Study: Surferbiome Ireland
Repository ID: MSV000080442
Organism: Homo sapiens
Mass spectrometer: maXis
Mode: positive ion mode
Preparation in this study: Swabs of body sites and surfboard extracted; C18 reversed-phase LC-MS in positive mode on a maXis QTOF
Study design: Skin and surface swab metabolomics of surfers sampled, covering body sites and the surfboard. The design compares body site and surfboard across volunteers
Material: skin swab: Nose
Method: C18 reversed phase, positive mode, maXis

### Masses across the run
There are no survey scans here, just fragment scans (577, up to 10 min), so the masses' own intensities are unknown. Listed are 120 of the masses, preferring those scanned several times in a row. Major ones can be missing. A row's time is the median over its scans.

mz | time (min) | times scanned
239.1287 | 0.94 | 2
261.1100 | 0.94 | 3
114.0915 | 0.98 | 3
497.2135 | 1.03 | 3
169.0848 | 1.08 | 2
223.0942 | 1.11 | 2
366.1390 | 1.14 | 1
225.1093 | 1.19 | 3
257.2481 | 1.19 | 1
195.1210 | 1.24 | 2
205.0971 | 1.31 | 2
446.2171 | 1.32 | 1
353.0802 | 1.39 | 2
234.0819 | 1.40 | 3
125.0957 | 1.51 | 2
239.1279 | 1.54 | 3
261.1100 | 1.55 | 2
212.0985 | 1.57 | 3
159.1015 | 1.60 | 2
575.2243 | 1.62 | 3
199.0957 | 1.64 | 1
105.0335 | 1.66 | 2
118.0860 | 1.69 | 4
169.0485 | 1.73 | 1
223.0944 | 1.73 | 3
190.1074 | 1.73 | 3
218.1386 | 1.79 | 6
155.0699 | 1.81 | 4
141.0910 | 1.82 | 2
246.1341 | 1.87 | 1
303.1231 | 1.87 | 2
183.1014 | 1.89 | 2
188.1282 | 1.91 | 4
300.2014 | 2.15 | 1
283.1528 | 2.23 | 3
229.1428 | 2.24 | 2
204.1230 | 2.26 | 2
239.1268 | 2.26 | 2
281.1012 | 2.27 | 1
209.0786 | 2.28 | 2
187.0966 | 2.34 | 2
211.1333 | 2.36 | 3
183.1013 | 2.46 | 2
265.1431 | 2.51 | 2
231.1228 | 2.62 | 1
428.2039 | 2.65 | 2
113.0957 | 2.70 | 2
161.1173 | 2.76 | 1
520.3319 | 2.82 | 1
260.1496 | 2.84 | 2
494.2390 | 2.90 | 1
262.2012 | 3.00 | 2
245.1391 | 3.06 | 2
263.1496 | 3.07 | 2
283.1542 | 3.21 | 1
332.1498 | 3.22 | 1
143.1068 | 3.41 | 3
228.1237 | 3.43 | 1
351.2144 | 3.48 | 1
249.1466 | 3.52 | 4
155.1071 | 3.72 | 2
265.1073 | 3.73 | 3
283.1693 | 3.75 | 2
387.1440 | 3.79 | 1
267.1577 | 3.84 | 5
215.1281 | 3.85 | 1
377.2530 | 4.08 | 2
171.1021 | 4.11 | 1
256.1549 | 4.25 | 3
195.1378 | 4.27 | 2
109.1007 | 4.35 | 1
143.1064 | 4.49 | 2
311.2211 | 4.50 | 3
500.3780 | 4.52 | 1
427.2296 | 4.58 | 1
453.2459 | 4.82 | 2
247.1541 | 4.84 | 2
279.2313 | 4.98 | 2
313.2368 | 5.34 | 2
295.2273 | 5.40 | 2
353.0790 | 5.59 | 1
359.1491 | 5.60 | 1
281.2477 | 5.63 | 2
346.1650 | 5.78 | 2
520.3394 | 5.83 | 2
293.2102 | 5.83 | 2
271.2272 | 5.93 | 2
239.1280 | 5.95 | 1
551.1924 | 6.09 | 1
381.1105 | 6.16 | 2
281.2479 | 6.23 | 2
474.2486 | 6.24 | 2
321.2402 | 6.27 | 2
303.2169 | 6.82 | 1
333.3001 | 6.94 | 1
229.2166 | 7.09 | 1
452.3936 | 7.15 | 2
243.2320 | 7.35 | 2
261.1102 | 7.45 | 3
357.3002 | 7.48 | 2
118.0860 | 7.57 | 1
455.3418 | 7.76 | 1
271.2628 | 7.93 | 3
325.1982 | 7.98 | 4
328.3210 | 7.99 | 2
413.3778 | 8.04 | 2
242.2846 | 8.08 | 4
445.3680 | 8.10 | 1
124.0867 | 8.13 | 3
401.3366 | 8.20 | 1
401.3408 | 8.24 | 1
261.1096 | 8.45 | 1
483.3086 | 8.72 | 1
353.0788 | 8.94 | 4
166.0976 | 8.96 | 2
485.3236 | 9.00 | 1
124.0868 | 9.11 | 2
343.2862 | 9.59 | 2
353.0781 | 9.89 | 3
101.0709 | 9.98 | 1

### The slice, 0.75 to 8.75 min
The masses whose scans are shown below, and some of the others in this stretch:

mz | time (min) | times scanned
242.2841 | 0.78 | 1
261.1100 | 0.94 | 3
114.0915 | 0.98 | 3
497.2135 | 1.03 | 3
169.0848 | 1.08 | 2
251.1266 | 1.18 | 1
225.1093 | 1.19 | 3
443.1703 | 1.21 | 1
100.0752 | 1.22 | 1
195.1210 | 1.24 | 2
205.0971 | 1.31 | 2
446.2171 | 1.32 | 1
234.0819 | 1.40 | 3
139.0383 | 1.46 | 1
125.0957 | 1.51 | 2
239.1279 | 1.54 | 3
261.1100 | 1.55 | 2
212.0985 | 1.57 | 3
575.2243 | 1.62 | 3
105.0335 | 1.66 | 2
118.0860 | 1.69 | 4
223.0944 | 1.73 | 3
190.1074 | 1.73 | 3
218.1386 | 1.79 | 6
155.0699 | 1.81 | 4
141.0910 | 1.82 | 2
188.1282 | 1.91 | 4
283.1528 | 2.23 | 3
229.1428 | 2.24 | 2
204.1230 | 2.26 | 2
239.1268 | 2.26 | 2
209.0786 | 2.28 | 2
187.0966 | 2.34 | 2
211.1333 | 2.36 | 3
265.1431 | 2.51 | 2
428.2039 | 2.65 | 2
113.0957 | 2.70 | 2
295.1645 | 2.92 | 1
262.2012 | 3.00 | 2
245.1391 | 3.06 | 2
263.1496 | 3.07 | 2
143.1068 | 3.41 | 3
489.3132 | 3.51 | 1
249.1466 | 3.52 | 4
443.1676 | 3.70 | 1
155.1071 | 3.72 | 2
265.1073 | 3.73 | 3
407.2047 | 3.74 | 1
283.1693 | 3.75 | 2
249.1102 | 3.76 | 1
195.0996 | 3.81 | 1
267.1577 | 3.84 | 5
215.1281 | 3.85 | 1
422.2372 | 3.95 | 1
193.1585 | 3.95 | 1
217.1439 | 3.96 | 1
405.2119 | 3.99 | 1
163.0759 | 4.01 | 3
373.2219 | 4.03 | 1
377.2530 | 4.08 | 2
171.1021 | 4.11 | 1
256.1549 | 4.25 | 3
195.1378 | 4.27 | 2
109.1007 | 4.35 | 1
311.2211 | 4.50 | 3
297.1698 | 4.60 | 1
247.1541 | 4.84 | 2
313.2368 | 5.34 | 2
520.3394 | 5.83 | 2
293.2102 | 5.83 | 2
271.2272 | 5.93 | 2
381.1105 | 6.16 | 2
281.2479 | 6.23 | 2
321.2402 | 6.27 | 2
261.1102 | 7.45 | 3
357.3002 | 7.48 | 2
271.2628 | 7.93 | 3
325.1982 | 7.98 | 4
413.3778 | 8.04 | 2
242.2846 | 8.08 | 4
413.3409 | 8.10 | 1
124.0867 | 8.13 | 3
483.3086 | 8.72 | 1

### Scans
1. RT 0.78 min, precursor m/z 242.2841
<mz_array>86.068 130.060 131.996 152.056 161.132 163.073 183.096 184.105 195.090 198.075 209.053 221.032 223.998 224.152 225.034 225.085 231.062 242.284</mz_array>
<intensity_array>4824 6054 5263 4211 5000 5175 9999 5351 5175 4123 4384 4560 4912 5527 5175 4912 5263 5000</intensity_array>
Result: Ion formula probably C16H36N+. Much of the strong signal is not assigned to this ion.

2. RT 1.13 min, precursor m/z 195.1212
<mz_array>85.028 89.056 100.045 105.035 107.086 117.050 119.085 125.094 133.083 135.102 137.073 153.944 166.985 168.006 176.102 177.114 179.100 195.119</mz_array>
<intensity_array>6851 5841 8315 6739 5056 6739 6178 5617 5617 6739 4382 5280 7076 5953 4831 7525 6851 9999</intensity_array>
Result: By mass alone: 135.102 C6H15O3+, 107.086 C8H11+.

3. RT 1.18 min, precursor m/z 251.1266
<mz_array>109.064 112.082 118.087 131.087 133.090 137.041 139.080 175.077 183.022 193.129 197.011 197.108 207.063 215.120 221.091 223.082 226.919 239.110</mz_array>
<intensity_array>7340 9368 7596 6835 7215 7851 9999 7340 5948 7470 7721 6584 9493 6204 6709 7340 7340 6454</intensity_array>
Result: By mass alone: 118.087 C5H12NO2+.

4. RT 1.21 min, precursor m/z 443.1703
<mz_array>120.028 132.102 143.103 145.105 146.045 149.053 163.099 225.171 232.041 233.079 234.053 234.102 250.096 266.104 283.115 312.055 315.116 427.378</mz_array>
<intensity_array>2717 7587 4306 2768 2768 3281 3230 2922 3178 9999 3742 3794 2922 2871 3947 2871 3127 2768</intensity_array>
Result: Ion formula probably C22H28NaO8+. A better scan would help confirm this. Much of the strong signal is not assigned to this ion.

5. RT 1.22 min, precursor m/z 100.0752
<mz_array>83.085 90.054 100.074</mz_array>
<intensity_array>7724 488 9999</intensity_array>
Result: Ion formula probably C5H10NO+. A better scan would help confirm this.

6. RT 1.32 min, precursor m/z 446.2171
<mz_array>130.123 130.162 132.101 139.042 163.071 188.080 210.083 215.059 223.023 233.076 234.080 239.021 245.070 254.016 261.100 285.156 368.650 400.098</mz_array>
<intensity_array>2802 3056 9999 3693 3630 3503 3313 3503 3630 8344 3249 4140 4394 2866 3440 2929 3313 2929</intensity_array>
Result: By mass alone: 130.123 C7H16NO+.

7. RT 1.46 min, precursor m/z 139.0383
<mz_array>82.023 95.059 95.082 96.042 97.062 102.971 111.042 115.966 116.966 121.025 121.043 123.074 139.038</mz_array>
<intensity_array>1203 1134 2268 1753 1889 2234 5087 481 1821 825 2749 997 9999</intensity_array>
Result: Ion formula C7H7O3+; adduct and structure open. A better scan would help confirm this.

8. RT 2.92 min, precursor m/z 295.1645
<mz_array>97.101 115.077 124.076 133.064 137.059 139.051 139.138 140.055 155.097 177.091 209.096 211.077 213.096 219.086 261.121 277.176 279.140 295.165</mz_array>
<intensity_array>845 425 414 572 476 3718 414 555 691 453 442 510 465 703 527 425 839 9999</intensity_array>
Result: Ion formula probably C15H23N2O4+. A better scan would help confirm this.

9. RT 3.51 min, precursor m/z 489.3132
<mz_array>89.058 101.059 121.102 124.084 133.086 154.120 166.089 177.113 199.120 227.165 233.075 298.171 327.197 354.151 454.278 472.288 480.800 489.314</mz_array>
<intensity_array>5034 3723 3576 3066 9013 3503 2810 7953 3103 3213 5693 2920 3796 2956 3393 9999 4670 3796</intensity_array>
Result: Mass differences fit NH3 to 472.288. By mass alone: 121.102 C9H13+.

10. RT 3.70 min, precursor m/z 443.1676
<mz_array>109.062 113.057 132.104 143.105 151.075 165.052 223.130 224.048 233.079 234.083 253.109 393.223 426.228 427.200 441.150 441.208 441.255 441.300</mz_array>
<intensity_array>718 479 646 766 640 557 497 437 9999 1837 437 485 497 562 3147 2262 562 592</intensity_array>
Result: Ion formula probably C22H28NaO8+.
Peaks: 109.062 C5H10NaO+; 113.057 C4H10NaO2+; 151.075 C9H11O2+; 165.052 C7H10NaO3+; 223.130 C11H20NaO3+; 233.079 C11H14NaO4+; 253.109 C13H17O5+

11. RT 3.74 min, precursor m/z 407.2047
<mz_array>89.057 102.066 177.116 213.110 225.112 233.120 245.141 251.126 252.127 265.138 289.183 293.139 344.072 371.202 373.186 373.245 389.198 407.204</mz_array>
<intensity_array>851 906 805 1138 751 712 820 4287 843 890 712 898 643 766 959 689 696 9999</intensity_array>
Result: Ion formula probably C20H32NaO7+. This spectrum alone may not be enough to confirm it.

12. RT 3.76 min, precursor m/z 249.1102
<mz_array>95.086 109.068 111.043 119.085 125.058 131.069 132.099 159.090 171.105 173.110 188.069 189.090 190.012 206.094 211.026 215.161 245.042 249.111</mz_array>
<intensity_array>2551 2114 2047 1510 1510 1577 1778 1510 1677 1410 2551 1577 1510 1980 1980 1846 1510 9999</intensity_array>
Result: Ion formula probably C12H18NaO4+.

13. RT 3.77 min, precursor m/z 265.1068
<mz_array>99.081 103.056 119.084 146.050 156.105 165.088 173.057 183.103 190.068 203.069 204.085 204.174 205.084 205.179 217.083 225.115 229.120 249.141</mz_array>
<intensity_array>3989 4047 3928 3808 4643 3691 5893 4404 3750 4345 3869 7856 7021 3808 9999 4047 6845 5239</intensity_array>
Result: Ion formula probably C14H17O5+. A better scan would help confirm this. Much of the strong signal is not assigned to this ion.

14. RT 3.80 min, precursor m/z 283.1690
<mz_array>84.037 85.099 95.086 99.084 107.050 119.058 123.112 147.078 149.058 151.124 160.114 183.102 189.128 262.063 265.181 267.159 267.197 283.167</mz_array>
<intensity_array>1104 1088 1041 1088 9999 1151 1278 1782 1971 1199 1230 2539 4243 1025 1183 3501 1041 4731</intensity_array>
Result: Ion formula probably C19H23O2+. A better scan would help confirm this.

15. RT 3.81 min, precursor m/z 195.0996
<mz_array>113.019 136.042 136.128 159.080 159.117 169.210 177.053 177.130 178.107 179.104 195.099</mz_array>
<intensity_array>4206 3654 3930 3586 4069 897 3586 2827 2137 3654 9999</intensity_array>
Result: Ion formula probably C9H16NaO3+. A better scan would help confirm this.

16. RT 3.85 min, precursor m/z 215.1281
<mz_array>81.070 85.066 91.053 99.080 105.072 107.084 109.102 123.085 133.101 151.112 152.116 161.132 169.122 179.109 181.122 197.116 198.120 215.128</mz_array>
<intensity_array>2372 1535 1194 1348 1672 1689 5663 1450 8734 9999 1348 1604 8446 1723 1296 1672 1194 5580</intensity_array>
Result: Likely formula C11H18O4 ([M+H]+, ion C11H19O4+).
Peaks: 81.070 C6H9+; 91.053 C7H7+; 99.080 C6H11O+; 109.102 C8H13+; 133.101 C10H13+; 151.112 C10H15O+ loss of CH2O2 + H2O; 169.122 C10H17O2+ loss of CH2O2; 215.128 C11H19O4+ precursor

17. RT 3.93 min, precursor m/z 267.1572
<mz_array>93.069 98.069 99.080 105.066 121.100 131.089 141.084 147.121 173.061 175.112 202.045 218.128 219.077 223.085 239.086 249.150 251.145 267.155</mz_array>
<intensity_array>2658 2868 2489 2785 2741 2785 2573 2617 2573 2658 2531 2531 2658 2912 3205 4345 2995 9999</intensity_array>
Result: Ion formula probably C13H24NaO4+. A better scan would help confirm this. Much of the strong signal is not assigned to this ion.

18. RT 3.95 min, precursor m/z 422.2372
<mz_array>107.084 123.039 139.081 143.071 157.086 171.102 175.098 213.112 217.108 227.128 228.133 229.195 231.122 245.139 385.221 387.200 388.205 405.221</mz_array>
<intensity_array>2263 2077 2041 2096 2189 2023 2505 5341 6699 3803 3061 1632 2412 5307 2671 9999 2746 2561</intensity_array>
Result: Mass differences fit H2O + NH3 to 387.200. By mass alone: 171.102 C9H15O3+, 143.071 C7H11O3+.

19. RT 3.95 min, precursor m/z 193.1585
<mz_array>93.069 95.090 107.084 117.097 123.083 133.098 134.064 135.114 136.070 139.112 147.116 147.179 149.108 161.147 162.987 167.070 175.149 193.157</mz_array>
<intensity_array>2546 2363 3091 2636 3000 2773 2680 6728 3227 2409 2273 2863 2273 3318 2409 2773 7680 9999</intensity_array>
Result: Mass differences fit C2H6O to 147.116. By mass alone: 147.116 C11H15+, 139.112 C9H15O+, 93.069 C7H9+.

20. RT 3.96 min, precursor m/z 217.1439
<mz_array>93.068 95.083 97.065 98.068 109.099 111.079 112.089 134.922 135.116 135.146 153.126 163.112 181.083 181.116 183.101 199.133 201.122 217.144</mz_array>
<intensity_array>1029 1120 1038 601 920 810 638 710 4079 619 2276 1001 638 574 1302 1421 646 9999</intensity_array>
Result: Ion formula C11H21O4+; adduct and structure open.

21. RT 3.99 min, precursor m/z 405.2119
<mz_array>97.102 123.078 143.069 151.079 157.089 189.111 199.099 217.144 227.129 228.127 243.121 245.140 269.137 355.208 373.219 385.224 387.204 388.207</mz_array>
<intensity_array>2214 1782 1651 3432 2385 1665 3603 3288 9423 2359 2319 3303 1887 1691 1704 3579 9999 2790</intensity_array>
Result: Ion formula C19H33O9+; adduct and structure open. A better scan would help confirm this.

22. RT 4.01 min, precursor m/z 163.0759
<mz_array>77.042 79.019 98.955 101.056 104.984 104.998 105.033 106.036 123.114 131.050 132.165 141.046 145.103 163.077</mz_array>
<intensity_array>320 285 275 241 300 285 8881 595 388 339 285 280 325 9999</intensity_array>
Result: Ion formula C10H11O2+; adduct and structure open. A better scan would help confirm this.
Peaks: 105.033 C7H5O+ loss of C3H6O; 163.077 C10H11O2+ precursor
Chance of each structure for C10H10O2 [M+H]+: Allyl benzoate, C=CCOC(=O)c1ccccc1 (0.12); 1-(7-methoxycyclohepta-1,3,4,6-tetraen-1-yl)ethanone, COC1=CC=C=CC=C1C(C)=O (0.08); Benzoylacetone, CC(=O)CC(=O)c1ccccc1 (0.08); 1-hexa-1,3,5-triynoxybutan-2-ol, C#CC#CC#COCC(O)CC (0.04); [6-(2-methoxyethenyl)cyclohexa-2,4-dien-1-ylidene]methanone, COC=CC1C=CC=CC1=C=O (0.03); not listed (0.65)

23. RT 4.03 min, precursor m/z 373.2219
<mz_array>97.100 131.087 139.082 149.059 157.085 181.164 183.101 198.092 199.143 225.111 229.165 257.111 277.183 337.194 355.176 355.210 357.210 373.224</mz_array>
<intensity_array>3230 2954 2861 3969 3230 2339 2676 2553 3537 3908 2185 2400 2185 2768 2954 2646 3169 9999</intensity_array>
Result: Ion formula probably C19H33O7+. This ion alone may not settle the call. Much of the strong signal is not assigned to this ion.

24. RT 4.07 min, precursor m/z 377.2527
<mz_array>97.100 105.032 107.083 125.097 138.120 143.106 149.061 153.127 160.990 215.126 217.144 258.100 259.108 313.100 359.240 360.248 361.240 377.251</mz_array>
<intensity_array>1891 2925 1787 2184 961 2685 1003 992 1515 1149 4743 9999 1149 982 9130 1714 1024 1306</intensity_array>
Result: Ion formula C19H37O7+; adduct and structure open. A better scan would help confirm this.

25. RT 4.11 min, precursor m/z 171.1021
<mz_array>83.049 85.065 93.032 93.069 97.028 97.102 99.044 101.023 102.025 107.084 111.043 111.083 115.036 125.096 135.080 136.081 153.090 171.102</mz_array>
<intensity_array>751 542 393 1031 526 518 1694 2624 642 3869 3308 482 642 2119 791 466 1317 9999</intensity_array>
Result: Likely formula C9H14O3 ([M+H]+, ion C9H15O3+).

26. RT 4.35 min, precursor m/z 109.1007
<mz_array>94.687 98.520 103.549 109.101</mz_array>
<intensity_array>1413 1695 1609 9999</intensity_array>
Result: Ion formula probably C8H13+. Possibly formed in the source.

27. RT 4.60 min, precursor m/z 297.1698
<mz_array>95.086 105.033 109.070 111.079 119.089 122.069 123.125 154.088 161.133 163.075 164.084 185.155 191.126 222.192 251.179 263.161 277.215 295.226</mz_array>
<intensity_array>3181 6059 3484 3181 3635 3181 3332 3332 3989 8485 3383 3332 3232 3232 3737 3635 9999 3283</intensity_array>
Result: Ion formula probably C16H25O5+. Much of the strong signal is not assigned to this ion.

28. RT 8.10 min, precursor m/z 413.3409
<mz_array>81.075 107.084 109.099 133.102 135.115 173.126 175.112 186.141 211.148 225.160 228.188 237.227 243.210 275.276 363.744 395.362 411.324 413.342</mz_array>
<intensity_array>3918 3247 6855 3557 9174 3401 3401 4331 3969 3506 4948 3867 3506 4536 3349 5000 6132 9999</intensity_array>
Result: Ion formula probably C28H45O2+. A better scan would help confirm this.

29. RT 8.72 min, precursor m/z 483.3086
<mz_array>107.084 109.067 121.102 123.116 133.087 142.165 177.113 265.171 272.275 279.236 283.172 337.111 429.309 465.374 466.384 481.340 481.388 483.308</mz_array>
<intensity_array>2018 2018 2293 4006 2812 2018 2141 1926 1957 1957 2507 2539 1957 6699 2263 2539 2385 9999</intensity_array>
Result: By mass alone: 123.116 C9H15+, 121.102 C9H13+.

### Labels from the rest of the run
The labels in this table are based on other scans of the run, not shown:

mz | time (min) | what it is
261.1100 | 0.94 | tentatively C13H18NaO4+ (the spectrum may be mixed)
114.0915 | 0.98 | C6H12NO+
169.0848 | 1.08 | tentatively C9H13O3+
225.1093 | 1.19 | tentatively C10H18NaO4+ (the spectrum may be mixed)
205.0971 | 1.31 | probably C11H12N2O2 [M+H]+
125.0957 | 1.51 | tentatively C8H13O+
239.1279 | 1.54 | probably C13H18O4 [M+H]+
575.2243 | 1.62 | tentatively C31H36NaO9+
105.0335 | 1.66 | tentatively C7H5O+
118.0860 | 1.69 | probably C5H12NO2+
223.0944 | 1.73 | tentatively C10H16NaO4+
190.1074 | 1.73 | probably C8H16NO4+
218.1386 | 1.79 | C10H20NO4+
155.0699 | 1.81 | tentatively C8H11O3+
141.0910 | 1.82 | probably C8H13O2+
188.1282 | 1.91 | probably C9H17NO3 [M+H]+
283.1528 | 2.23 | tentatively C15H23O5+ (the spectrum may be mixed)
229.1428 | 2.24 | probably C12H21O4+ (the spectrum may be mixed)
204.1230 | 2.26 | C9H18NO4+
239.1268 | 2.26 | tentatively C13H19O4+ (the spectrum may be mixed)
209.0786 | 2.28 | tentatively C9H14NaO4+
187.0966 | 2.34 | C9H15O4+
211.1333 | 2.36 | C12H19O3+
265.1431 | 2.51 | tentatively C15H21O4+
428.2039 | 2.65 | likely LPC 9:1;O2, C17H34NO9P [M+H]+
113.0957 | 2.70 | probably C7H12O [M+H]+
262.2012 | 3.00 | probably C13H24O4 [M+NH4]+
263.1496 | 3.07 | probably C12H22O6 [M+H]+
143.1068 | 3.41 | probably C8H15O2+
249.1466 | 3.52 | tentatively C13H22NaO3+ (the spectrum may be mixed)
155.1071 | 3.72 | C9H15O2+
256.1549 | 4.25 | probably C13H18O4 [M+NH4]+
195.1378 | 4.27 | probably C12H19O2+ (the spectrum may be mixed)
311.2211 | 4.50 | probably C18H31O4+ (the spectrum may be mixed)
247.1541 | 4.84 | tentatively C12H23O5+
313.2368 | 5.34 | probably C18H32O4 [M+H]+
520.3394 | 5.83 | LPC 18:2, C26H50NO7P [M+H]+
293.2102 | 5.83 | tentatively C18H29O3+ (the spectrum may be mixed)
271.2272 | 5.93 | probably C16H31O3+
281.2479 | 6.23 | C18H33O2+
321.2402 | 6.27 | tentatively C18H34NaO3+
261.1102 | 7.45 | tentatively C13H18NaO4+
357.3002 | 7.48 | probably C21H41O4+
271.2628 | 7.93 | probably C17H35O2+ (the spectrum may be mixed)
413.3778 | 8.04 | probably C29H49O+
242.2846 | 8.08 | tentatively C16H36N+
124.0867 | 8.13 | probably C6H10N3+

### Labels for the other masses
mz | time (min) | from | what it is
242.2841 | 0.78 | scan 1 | tentatively C16H36N+ (the spectrum may be mixed)
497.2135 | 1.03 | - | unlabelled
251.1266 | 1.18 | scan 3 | unlabelled
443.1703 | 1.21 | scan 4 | tentatively C22H28NaO8+ (the spectrum may be mixed)
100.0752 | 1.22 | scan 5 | tentatively C5H10NO+
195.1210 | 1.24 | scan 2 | unlabelled
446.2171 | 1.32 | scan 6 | unlabelled
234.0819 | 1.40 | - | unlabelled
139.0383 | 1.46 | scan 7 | probably C7H7O3+
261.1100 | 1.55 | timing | probably [M+Na]+ of the molecule that gives 239.1279 (C13H18O4)
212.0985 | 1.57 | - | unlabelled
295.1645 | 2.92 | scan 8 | tentatively C15H23N2O4+
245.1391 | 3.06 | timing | probably [M+H-H2O]+ of the molecule that gives 263.1496 (C12H22O6)
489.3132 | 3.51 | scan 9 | unlabelled
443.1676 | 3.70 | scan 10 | tentatively C22H28NaO8+
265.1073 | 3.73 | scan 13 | tentatively C14H17O5+ (the spectrum may be mixed)
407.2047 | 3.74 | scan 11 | tentatively C20H32NaO7+
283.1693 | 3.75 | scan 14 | tentatively C19H23O2+
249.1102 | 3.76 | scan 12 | tentatively C12H18NaO4+
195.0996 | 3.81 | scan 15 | tentatively C9H16NaO3+
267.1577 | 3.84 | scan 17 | tentatively C13H24NaO4+ (the spectrum may be mixed)
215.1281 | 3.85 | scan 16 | probably C11H18O4 [M+H]+
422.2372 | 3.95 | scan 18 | unlabelled
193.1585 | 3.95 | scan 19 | unlabelled
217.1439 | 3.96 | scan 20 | probably C11H21O4+
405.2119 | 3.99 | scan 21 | probably C19H33O9+
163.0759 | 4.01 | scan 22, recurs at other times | probably C10H11O2+ (perhaps background, or a peak's tail)
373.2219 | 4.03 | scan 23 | tentatively C19H33O7+ (the spectrum may be mixed)
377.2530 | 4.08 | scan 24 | probably C19H37O7+
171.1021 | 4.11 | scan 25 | probably C9H14O3 [M+H]+
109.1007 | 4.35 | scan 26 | tentatively C8H13+
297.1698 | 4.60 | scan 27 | tentatively C16H25O5+ (the spectrum may be mixed)
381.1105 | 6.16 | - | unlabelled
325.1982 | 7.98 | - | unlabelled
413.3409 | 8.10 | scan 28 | tentatively C28H45O2+
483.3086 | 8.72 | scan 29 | unlabelled

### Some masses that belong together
- At 1.54 min, 2 masses probably come from one molecule, C13H18O4: 239.1279 [M+H]+ and 261.1100 [M+Na]+.
- At 3.07 min, 2 masses probably come from one molecule, C12H22O6: 263.1496 [M+H]+ and 245.1391 [M+H-H2O]+.